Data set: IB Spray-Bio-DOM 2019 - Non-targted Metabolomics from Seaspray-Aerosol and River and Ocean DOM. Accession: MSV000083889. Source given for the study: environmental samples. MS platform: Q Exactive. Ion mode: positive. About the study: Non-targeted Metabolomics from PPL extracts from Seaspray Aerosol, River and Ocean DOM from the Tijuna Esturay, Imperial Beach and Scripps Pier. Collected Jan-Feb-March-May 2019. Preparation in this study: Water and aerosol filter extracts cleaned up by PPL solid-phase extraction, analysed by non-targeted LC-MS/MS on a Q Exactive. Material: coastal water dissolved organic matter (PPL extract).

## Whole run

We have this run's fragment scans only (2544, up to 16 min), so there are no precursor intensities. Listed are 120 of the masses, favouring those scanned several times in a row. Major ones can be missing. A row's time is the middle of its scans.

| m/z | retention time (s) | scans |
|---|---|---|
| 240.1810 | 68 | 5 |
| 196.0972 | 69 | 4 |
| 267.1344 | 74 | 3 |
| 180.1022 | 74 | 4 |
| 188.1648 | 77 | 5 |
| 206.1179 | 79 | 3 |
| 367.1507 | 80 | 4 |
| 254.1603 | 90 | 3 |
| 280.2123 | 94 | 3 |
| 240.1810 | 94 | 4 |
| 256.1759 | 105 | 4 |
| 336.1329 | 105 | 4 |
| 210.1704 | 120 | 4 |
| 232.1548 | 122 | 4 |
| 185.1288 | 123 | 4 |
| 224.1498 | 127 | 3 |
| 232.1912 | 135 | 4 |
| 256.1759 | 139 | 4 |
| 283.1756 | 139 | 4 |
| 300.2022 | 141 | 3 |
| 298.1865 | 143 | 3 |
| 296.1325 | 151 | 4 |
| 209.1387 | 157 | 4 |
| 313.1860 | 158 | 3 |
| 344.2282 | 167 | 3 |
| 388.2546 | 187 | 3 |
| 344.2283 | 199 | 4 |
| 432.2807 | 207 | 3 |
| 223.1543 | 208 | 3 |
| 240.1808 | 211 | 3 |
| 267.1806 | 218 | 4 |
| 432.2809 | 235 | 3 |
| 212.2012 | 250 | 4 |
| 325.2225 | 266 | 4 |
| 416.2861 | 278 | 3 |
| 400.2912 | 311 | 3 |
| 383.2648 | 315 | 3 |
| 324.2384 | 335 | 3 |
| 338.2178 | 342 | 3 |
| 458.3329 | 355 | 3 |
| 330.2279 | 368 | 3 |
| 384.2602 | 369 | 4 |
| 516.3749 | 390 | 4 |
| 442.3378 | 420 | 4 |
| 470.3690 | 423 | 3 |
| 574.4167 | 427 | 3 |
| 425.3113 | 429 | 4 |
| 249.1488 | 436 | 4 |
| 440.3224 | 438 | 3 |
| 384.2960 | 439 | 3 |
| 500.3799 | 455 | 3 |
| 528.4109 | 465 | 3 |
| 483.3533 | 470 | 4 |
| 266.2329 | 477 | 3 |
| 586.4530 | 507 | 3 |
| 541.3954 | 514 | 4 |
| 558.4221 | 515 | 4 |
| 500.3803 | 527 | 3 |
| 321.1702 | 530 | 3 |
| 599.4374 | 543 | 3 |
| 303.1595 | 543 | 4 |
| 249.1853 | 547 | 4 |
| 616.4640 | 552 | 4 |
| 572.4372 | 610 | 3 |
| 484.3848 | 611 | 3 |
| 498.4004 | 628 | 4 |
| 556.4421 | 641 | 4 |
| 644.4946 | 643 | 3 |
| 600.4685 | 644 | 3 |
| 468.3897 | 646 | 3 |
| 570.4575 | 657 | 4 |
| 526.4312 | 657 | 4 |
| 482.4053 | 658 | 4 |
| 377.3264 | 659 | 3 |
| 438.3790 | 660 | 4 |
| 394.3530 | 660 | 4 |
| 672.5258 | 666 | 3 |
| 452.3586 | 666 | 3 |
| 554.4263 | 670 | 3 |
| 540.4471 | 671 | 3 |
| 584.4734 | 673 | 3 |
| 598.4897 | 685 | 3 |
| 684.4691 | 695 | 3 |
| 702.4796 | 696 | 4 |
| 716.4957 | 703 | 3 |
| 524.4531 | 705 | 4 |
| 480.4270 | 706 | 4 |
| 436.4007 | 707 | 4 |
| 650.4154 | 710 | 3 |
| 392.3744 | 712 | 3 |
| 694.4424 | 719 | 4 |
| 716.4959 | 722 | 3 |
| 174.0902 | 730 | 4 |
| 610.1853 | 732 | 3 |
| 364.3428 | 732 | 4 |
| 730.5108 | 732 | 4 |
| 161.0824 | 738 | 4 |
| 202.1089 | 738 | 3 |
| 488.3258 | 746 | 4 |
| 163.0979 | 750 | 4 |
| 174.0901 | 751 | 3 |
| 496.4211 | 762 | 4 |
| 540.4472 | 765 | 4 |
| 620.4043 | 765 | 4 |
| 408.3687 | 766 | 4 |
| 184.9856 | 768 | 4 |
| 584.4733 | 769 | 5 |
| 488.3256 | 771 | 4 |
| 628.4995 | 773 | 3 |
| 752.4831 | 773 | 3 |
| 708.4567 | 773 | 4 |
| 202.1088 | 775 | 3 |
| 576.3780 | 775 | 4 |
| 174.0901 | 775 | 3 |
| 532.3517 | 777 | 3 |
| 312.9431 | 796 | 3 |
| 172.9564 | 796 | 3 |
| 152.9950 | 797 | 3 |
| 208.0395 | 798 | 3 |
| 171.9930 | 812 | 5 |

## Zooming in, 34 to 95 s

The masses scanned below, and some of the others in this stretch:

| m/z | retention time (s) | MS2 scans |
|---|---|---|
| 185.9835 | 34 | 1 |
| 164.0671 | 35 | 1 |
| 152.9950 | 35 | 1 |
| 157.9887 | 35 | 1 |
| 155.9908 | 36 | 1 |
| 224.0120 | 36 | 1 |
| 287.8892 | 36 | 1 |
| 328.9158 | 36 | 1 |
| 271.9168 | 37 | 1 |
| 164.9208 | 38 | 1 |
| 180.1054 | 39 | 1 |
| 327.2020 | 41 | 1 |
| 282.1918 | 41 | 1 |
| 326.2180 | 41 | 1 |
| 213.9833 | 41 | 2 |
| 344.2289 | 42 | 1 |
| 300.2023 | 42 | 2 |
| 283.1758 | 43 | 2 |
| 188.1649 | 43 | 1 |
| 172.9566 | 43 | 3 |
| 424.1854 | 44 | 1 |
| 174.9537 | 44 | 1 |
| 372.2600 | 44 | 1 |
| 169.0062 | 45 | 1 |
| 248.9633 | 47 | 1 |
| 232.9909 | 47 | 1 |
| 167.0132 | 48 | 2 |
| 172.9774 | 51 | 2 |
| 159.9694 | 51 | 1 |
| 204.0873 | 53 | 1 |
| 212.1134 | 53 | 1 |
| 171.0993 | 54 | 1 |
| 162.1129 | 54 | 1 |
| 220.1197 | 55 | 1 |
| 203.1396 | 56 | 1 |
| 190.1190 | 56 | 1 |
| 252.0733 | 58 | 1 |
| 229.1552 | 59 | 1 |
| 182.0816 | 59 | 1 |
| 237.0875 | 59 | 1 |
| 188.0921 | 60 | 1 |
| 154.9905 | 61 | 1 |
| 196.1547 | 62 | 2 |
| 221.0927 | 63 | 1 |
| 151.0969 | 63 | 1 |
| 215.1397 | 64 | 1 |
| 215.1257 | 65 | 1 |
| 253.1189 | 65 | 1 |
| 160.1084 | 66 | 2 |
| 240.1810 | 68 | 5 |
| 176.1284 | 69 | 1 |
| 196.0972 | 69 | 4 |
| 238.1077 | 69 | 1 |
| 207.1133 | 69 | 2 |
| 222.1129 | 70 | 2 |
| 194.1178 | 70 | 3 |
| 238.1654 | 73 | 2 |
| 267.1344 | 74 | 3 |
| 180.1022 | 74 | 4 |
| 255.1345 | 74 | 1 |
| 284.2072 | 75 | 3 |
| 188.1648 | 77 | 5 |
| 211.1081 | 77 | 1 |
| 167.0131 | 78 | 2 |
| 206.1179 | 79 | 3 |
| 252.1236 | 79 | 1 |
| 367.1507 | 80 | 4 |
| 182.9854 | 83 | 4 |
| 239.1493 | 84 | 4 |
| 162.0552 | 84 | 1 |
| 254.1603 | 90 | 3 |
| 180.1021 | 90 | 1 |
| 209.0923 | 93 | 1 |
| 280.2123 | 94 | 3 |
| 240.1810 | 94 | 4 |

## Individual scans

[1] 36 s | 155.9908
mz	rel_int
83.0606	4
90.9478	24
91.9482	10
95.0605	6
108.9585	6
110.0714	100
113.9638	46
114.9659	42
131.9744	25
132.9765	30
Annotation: Likely inorganic or metal-containing ion. Confidence 0.80.

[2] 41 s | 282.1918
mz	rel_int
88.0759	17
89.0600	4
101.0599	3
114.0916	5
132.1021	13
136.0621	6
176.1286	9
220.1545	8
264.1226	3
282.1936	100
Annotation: Tentative formulas, best first: C12H28NO6+, score 0.85. Under C12H28NO6+: assigned ions: 220.1545 C10H22NO4+, 176.1286 C8H18NO3+, 132.1021 C6H14NO2+, 114.0916 C6H12NO+, 101.0599 C5H9O2+, 89.0600 C4H9O2+, 88.0759 C4H10NO+.

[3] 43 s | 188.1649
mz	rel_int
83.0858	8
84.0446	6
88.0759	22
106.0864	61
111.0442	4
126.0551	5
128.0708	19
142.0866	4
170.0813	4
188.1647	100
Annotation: Tentatively Cyclohexyldiethanolamine, OCCN(CCO)C1CCCCC1 (C10H21NO2, [M+H]+). Confidence 0.67. Class: Organonitrogen compounds.
Annotated peaks:
  83.0858 C6H11+ (C4H11NO2 lost)
  84.0446 C4H6NO+
  88.0759 C4H10NO+ (C6H12O lost)
  106.0864 C4H12NO2+ (C6H10 lost)
  188.1647 C10H22NO2+ (precursor)
Structure candidates for C10H21NO2 [M+H]+, most likely first:
  Cyclohexyldiethanolamine, OCCN(CCO)C1CCCCC1, p=67%
  not listed, p=33%

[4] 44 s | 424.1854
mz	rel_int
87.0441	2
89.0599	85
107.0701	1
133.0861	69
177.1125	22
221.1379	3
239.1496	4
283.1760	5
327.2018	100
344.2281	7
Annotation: Tentatively O=S(=O)(O)OCCOCCOCCOCCOCCOCCOCCO (C14H30O11S, [M+NH4]+). Confidence 0.69. Class: Organic sulfuric acids and derivatives.
Annotated peaks:
  89.0599 C4H9O2+
  177.1125 C8H17O4+
  283.1760 C12H27O7+ (C2H7NO4S lost)
  327.2018 C14H31O8+ (H3NO3S lost)
Structure candidates for C14H30O11S [M+NH4]+, most likely first:
  O=S(=O)(O)OCCOCCOCCOCCOCCOCCOCCO, p=69%
  not listed, p=31%

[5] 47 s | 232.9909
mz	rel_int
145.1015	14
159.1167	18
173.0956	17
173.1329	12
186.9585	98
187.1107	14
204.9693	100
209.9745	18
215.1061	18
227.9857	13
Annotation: Likely inorganic or metal-containing ion. Confidence 0.80.

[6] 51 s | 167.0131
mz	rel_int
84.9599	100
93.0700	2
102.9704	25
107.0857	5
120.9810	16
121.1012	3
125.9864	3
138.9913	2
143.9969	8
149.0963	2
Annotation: Likely inorganic or metal-containing ion. Confidence 0.80.

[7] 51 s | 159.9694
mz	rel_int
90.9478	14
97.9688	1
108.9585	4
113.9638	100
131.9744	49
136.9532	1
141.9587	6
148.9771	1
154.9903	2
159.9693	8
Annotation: Likely inorganic or metal-containing ion. Confidence 0.80.

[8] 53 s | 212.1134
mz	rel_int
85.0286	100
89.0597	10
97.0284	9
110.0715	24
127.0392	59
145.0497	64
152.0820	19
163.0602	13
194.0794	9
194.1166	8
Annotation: Tentatively Methyl beta-galactoside, COC1OC(CO)C(O)C(O)C1O or a related isomer (C7H14O6, [M+NH4]+). Confidence 0.56.
Annotated peaks:
  85.0286 C4H5O2+
  89.0597 C4H9O2+ (C3H9NO4 lost)
  97.0284 C5H5O2+
  127.0392 C6H7O3+
  145.0497 C6H9O4+
  163.0602 C6H11O5+
Structure candidates for C7H14O6 [M+NH4]+, most likely first:
  Methyl beta-galactoside, COC1OC(CO)C(O)C(O)C1O, p=13%
  not listed, p=87%

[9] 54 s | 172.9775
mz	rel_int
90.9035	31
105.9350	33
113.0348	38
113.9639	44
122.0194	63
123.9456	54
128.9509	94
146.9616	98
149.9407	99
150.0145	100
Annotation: Likely inorganic or metal-containing ion. Confidence 0.80.

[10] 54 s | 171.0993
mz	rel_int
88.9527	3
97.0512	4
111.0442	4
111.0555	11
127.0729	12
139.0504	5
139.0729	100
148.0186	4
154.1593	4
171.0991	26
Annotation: Ion C5H11N6O+, likely [M+H]+ of C5H10N6O; structure open. A better scan would help confirm this. Confidence 0.77.
Structure candidates for C5H10N6O [M+H]+, most likely first:
  2-N-(methoxymethyl)-1,3,5-triazine-2,4,6-triamine, COCNc1nc(N)nc(N)n1, p=27%
  not listed, p=73%

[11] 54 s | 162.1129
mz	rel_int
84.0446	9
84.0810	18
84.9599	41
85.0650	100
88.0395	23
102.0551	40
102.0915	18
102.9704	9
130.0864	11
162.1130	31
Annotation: The ion is C7H16NO3+. Confidence 0.99.
Annotated peaks:
  84.0446 C4H6NO+
  84.0810 C5H10N+ (C2H6O3 lost)
  85.0650 C5H9O+ (C2H7NO2 lost)
  88.0395 C3H6NO2+ (C4H10O lost)
  102.0551 C4H8NO2+ (C3H8O lost)
  102.0915 C5H12NO+ (C2H4O2 lost)
  130.0864 C6H12NO2+ (CH4O lost)
  162.1130 C7H16NO3+ (precursor)

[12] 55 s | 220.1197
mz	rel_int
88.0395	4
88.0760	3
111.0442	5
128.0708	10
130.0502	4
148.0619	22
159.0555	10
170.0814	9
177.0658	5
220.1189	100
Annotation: Tentative composition C10H14N5O+. A better scan would help confirm this.

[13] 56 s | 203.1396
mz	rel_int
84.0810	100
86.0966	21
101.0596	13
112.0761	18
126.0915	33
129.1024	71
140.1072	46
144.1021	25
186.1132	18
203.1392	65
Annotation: Ion C9H19N2O3+, likely [M+H]+ of C9H18N2O3; structure open. Confidence 0.84. Class: Carboxylic acids and derivatives.
Annotated peaks:
  84.0810 C5H10N+ (C4H9NO3 lost)
  86.0966 C5H12N+ (C4H7NO3 lost)
  101.0596 C5H9O2+ (C4H10N2O lost)
  112.0761 C6H10NO+ (C3H9NO2 lost)
  126.0915 C7H12NO+ (C2H7NO2 lost)
  129.1024 C6H13N2O+ (C3H6O2 lost)
  140.1072 C8H14NO+ (CH5NO2 lost)
  144.1021 C7H14NO2+ (C2H5NO lost)
  186.1132 C9H16NO3+ (NH3 lost)
  203.1392 C9H19N2O3+ (precursor)
Structure candidates for C9H18N2O3 [M+H]+, most likely first:
  N(alpha)-acetyl-lysine methyl ester, COC(=O)C(CCCCN)NC(C)=O, p=17%
  N6-Propionyl-lysine, CCC(=O)NCCCCC(N)C(=O)O, p=10%
  6-amino-2-(propanoylamino)hexanoic acid, CCC(=O)NC(CCCCN)C(=O)O (in silico), p=7%
  not listed, p=66%

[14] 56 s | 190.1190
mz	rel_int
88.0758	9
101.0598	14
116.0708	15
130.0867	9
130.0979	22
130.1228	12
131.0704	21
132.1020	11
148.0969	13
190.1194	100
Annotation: Ion C7H16N3O3+, likely [M+H]+ of C7H15N3O3; structure open. Confidence 0.73.
Annotated peaks:
  88.0758 C4H10NO+ (C3H6N2O2 lost)
  101.0598 C5H9O2+ (C2H7N3O lost)
  116.0708 C5H10NO2+ (C2H6N2O lost)
  130.0867 C6H12NO2+ (CH4N2O lost)
  130.0979 C5H12N3O+ (C2H4O2 lost)
  131.0704 C6H11O3+ (CH5N3 lost)
  132.1020 C6H14NO2+ (CH2N2O lost)
  148.0969 C6H14NO3+ (CH2N2 lost)
  190.1194 C7H16N3O3+ (precursor)

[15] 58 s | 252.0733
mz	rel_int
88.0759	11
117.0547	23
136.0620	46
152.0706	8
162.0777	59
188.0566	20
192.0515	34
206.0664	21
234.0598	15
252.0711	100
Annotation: Tentative formulas, best first: C9H10N5O4+, score 0.89. If right, neutral C9H9N5O4, [M+H]+. Under C9H10N5O4+: fragment formulas: 192.0515 C7H6N5O2+, 188.0566 C8H6N5O+, 162.0777 C7H8N5+, 136.0620 C5H6N5+. Mass differences fit C2H4O2 to 192.0515, CH2O2 + H2O to 188.0566.

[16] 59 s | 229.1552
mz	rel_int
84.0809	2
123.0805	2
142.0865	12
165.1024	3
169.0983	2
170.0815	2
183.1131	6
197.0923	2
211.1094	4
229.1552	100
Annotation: Ion C11H21N2O3+, likely [M+H]+ of C11H20N2O3; structure open. A better scan would help confirm this. Confidence 0.77.
Annotated peaks:
  84.0809 C5H10N+ (C6H11NO3 lost)
  123.0805 C8H11O+ (C3H10N2O2 lost)
  142.0865 C7H12NO2+ (C4H9NO lost)
  165.1024 C9H13N2O+
  169.0983 C8H13N2O2+ (C3H8O lost)
  170.0815 C8H12NO3+ (C3H9N lost)
  183.1131 C9H15N2O2+ (C2H6O lost)
  229.1552 C11H21N2O3+ (precursor)

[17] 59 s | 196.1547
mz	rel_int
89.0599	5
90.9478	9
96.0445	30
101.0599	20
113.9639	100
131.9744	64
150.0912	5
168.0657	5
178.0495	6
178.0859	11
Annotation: Likely inorganic or metal-containing ion. A better scan would help confirm this. Confidence 0.78.

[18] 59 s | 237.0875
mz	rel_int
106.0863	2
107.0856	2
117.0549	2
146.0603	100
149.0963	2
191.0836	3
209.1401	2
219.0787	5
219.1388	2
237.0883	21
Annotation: The ion is C11H13N2O4+. A better scan would help confirm this. Confidence 0.96.
Annotated peaks:
  146.0603 C9H8NO+ (C2H5NO3 lost)
  237.0883 C11H13N2O4+ (precursor)
Structure candidates for C11H12N2O4 [M+H]+, most likely first:
  3-(3-hydroxy-2-oxo-2,3-dihydro-1H-indol-3-yl)-alanine, NC(CC1(O)C(=O)Nc2ccccc21)C(=O)O, p=31%
  O=C(O)C(Cc1c[nH]c2ccc(O)cc12)NO, p=5%
  Formylkynurenine, NC(CC(=O)c1ccccc1NC=O)C(=O)O, p=4%
  not listed, p=60%

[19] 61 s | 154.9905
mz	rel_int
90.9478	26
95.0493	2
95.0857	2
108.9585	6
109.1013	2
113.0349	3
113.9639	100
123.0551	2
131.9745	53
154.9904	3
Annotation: Reads as iron adduct ion (FeC4H7N2O+). Confidence 0.92.

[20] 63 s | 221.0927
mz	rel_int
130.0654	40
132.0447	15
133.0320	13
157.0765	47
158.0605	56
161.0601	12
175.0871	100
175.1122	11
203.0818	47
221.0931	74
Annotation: Tentative composition C11H13N2O3+. Confidence 0.84.
Annotated peaks:
  130.0654 C9H8N+ (C2H5NO3 lost)
  132.0447 C8H6NO+ (C3H7NO2 lost)
  157.0765 C10H9N2+ (CH2O2 + H2O lost)
  158.0605 C10H8NO+ (CH5NO2 lost)
  161.0601 C10H9O2+ (CH4N2O lost)
  175.0871 C10H11N2O+ (CH2O2 lost)
  203.0818 C11H11N2O2+ (H2O lost)
  221.0931 C11H13N2O3+ (precursor)

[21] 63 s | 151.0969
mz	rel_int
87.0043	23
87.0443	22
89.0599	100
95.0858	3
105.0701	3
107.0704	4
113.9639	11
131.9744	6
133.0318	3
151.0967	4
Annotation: Ion C6H15O4+, likely [M+H]+ of C6H14O4; structure open. Confidence 0.97. Class: Organooxygen compounds.
Annotated peaks:
  87.0443 C4H7O2+
  89.0599 C4H9O2+ (C2H6O2 lost)
  151.0967 C6H15O4+ (precursor)
Structure candidates for C6H14O4 [M+H]+, most likely first:
  Triethylene glycol, OCCOCCOCCO, p=53%
  not listed, p=47%

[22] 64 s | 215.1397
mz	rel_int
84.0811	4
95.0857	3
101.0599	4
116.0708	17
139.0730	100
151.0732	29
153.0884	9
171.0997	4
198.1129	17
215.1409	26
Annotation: Ion C10H19N2O3+, likely [M+H]+ of C10H18N2O3; structure open. Much of the strong signal is not assigned to this ion.

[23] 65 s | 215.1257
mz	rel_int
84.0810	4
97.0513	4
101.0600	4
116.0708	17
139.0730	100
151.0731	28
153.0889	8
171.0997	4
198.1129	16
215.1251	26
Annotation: Tentatively 2-N,4-N-bis(methoxymethyl)-1,3,5-triazine-2,4,6-triamine, COCNc1nc(N)nc(NCOC)n1 or a related isomer (C7H14N6O2, [M+H]+). Confidence 0.50.

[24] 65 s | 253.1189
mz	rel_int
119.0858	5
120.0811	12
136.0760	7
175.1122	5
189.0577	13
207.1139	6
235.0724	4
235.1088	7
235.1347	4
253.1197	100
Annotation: Mass differences fit H2O to 235.1088, CH2O2 to 207.1139. Fragments with one fitting formula: 136.0760 C8H10NO+, 120.0811 C8H10N+, 119.0858 C9H11+. Often a marker: 136.0760 (tyrosine immonium), 120.0811 (phenylalanine immonium); isomers are possible.

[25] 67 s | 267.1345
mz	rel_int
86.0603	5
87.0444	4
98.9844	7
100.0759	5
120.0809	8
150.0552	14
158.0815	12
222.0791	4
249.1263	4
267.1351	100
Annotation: Tentative composition C13H19N2O4+. A better scan would help confirm this. Confidence 0.79.
Annotated peaks:
  86.0603 C4H8NO+ (C9H11NO3 lost)
  87.0444 C4H7O2+ (C9H12N2O2 lost)
  100.0759 C5H10NO+ (C8H9NO3 lost)
  120.0809 C8H10N+ (C5H9NO4 lost)
  150.0552 C8H8NO2+ (C5H11NO2 lost)
  158.0815 C7H12NO3+ (C6H7NO lost)
  267.1351 C13H19N2O4+ (precursor)

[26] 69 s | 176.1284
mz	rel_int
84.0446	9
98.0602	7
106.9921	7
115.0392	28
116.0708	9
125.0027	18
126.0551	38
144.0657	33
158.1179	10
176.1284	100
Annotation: The ion is C8H18NO3+. A better scan would help confirm this.

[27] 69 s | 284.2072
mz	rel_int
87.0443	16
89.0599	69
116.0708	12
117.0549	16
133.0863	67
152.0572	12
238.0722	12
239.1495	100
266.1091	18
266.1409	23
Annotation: Ion C12H30NO6+, likely [M+NH4]+ of C12H26O6; structure open. Confidence 0.86. Class: Organooxygen compounds. A better scan would help confirm this.
Annotated peaks:
  87.0443 C4H7O2+
  89.0599 C4H9O2+
  117.0549 C5H9O3+
  239.1495 C10H23O6+ (C2H7N lost)
Structure candidates for C12H26O6 [M+NH4]+, most likely first:
  3,6,9,12,15-Pentaoxaheptadecan-1-ol, CCOCCOCCOCCOCCOCCO, p=49%
  not listed, p=51%

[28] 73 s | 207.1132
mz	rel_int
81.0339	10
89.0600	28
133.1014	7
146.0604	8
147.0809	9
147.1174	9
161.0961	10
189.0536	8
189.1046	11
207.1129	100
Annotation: Ion C11H15N2O2+, likely [M+H]+ of C11H14N2O2; structure open. Confidence 0.76.
Annotated peaks:
  81.0339 C5H5O+ (C6H10N2O lost)
  146.0604 C9H8NO+ (C2H7NO lost)
  147.0809 C10H11O+ (CH4N2O lost)
  207.1129 C11H15N2O2+ (precursor)

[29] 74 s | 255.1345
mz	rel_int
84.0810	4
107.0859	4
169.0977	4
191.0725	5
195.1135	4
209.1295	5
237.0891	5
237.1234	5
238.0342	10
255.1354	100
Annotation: Tentative composition C12H19N2O4+. The call may need more than this one scan. Confidence 0.68.
Annotated peaks:
  84.0810 C5H10N+ (C7H9NO4 lost)
  107.0859 C8H11+ (C4H8N2O4 lost)
  169.0977 C8H13N2O2+ (C4H6O2 lost)
  195.1135 C10H15N2O2+ (C2H4O2 lost)
  209.1295 C11H17N2O2+ (CH2O2 lost)
  237.1234 C12H17N2O3+ (H2O lost)
  255.1354 C12H19N2O4+ (precursor)
Structure candidates for C12H18N2O4 [M+H]+, most likely first:
  pyrraline, NC(CCCCn1c(C=O)ccc1CO)C(=O)O, p=15%
  not listed, p=85%

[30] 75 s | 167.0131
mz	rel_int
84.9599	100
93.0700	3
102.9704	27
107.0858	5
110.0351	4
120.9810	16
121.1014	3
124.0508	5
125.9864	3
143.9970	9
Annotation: Likely inorganic or metal-containing ion. Confidence 0.80.

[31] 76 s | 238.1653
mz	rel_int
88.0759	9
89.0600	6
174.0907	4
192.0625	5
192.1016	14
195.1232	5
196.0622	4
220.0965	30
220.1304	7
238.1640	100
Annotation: Tentative composition C10H24NO5+.

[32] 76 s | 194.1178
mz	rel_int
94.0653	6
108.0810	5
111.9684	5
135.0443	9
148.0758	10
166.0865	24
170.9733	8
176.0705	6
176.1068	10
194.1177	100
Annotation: Ion C11H16NO2+, likely [M+H]+ of C11H15NO2; structure open. Confidence 0.78.
Annotated peaks:
  94.0653 C6H8N+ (C5H8O2 lost)
  108.0810 C7H10N+ (C4H6O2 lost)
  135.0443 C8H7O2+ (C3H9N lost)
  148.0758 C9H10NO+ (C2H6O lost)
  166.0865 C9H12NO2+ (C2H4 lost)
  176.1068 C11H14NO+ (H2O lost)
  194.1177 C11H16NO2+ (precursor)

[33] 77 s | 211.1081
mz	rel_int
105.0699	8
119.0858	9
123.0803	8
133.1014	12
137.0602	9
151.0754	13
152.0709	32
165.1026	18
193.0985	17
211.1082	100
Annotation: The ion is C10H15N2O3+. Confidence 0.98.
Annotated peaks:
  105.0699 C8H9+ (C2H6N2O3 lost)
  119.0858 C9H11+ (CH4N2O3 lost)
  123.0803 C8H11O+ (C2H4N2O2 lost)
  137.0602 C8H9O2+ (C2H6N2O lost)
  151.0754 C9H11O2+ (CH4N2O lost)
  152.0709 C8H10NO2+ (C2H5NO lost)
  165.1026 C9H13N2O+ (CH2O2 lost)
  211.1082 C10H15N2O3+ (precursor)

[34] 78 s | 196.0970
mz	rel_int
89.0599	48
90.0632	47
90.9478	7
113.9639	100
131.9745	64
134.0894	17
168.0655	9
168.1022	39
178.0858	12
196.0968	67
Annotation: Tentative composition C10H14NO3+. Much of the strong signal is not assigned to this ion.

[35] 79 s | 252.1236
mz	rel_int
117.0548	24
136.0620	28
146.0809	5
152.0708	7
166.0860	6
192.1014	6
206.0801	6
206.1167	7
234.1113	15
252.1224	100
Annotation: The ion is C13H18NO4+.

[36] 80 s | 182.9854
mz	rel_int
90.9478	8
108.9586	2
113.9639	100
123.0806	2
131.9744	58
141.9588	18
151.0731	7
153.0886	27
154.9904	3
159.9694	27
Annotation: Reads as iron adduct ion (FeC5H7N2O2+). A better scan would help confirm this. Confidence 0.84.

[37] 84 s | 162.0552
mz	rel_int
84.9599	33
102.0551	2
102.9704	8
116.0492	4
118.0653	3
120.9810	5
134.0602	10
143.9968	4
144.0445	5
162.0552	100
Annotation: Tentative composition C9H8NO2+.

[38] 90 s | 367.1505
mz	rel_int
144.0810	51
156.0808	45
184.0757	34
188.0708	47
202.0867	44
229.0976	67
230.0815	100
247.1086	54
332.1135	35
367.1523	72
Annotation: Tentative formulas, best first: C17H23N2O7+, score 0.93. If right, neutral C17H22N2O7, [M+H]+. Under C17H23N2O7+: fragment formulas: 332.1135 C17H18NO6+, 247.1086 C13H15N2O3+, 230.0815 C13H12NO3+, 229.0976 C13H13N2O2+, 202.0867 C12H12NO2+, 188.0708 C11H10NO2+, 184.0757 C12H10NO+, 156.0808 C11H10N+, 144.0810 C10H10N+. Mass differences fit H2O + NH3 to 332.1135.

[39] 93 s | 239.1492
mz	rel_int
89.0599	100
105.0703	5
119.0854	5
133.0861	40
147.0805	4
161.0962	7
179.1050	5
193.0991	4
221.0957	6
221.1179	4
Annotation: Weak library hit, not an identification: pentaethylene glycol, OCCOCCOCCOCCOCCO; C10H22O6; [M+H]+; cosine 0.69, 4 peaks. Tentative formulas, best first: C10H23O6+, score 0.63. If right, neutral C10H22O6, [M+H]+. Under C10H23O6+: assigned ions: 119.0854 C9H11+, 105.0703 C8H9+, 89.0599 C4H9O2+.

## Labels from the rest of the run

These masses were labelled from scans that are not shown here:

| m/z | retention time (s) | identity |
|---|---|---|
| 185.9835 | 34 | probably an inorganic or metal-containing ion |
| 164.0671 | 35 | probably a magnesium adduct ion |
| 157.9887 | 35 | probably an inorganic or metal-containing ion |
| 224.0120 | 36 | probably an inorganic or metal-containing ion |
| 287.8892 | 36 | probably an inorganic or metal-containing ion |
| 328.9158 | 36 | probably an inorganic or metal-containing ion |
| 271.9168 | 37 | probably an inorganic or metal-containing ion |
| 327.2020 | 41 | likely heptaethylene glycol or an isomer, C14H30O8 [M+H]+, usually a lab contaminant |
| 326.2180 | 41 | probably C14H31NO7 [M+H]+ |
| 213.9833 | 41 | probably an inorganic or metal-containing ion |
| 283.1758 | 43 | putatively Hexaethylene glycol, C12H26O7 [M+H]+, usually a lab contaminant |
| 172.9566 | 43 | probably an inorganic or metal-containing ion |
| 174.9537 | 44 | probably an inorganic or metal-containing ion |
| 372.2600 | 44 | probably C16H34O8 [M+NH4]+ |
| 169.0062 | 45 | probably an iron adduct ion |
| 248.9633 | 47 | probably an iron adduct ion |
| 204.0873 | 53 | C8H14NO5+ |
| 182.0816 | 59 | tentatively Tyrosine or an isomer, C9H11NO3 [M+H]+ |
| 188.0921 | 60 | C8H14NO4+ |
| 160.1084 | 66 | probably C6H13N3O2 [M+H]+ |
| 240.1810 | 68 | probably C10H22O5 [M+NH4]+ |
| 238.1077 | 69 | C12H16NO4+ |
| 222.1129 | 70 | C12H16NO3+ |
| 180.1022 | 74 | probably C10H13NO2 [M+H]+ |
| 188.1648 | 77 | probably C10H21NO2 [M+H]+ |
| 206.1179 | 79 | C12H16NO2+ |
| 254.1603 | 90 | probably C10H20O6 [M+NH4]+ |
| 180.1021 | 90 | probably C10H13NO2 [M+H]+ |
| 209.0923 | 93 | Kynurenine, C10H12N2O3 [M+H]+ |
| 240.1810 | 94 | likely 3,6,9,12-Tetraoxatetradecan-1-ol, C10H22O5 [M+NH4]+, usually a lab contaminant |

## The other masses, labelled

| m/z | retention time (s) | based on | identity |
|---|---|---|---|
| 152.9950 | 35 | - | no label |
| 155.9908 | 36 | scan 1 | probably an inorganic or metal-containing ion |
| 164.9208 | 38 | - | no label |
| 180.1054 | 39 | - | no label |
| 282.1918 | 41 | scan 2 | no label |
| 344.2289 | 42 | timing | probably [M+NH4]+ of the molecule that gives 327.2020 (likely heptaethylene glycol or an isomer), usually a lab contaminant |
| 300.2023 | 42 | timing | probably [M+NH4]+ of the molecule that gives 283.1758 (putatively Hexaethylene glycol), usually a lab contaminant |
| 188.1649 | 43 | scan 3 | tentatively Cyclohexyldiethanolamine, C10H21NO2 [M+H]+, usually a lab contaminant |
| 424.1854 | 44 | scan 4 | tentatively O=S(=O)(O)OCCOCCOCCOCCOCCOCCOCCO, C14H30O11S [M+NH4]+, usually a lab contaminant |
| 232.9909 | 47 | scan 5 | probably an inorganic or metal-containing ion |
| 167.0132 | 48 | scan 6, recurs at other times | probably an inorganic or metal-containing ion (perhaps background, or a peak's tail) |
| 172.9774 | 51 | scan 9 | probably an inorganic or metal-containing ion |
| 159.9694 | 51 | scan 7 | probably an inorganic or metal-containing ion |
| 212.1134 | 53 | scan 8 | tentatively Methyl beta-galactoside or an isomer, C7H14O6 [M+NH4]+ |
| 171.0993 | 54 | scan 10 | probably C5H10N6O [M+H]+ |
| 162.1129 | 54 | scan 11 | C7H16NO3+ |
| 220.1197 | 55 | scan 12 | tentatively C10H14N5O+ |
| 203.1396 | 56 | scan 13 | probably C9H18N2O3 [M+H]+ |
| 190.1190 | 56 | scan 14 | probably C7H15N3O3 [M+H]+ |
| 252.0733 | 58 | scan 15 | no label |
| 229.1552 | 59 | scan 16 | probably C11H20N2O3 [M+H]+ |
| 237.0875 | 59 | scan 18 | probably C11H13N2O4+ |
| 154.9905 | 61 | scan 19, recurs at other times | probably an iron adduct ion (perhaps background, or a peak's tail) |
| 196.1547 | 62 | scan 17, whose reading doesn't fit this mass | no label |
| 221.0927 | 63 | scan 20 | tentatively C11H13N2O3+ |
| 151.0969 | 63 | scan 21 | probably C6H14O4 [M+H]+ |
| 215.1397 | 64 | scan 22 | probably C10H18N2O3 [M+H]+ (the spectrum may be mixed) |
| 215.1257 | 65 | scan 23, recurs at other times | tentatively 2-N,4-N-bis(methoxymethyl)-1,3,5-triazine-2,4,6-triamine or an isomer, C7H14N6O2 [M+H]+, usually a lab contaminant (perhaps background, or a peak's tail) |
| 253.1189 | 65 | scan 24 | no label |
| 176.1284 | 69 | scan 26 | probably C8H18NO3+ |
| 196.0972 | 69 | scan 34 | tentatively C10H14NO3+ (the spectrum may be mixed) |
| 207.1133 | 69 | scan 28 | probably C11H14N2O2 [M+H]+ |
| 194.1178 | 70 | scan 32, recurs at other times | probably C11H15NO2 [M+H]+ (perhaps background, or a peak's tail) |
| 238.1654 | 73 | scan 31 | tentatively C10H24NO5+ |
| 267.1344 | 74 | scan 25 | tentatively C13H19N2O4+ |
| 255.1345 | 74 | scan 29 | tentatively C12H19N2O4+ |
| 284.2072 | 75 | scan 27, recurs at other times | probably C12H26O6 [M+NH4]+ (perhaps background, or a peak's tail) |
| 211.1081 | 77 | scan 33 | C10H15N2O3+ |
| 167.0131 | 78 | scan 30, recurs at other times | probably an inorganic or metal-containing ion (perhaps background, or a peak's tail) |
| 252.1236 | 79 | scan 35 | probably C13H18NO4+ |
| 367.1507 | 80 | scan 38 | no label |
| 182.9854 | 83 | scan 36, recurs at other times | probably an iron adduct ion (perhaps background, or a peak's tail) |
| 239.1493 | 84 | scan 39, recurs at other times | no label (perhaps background, or a peak's tail) |
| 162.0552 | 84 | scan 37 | tentatively C9H8NO2+ |
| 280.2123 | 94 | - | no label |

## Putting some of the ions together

- At 41 s, 2 masses probably come from one molecule, likely heptaethylene glycol or an isomer (C14H30O8), usually a lab contaminant: 327.2020 [M+H]+ and 344.2289 [M+NH4]+.
- At 43 s, 2 masses probably come from one molecule, putatively Hexaethylene glycol (C12H26O7), usually a lab contaminant: 283.1758 [M+H]+ and 300.2023 [M+NH4]+.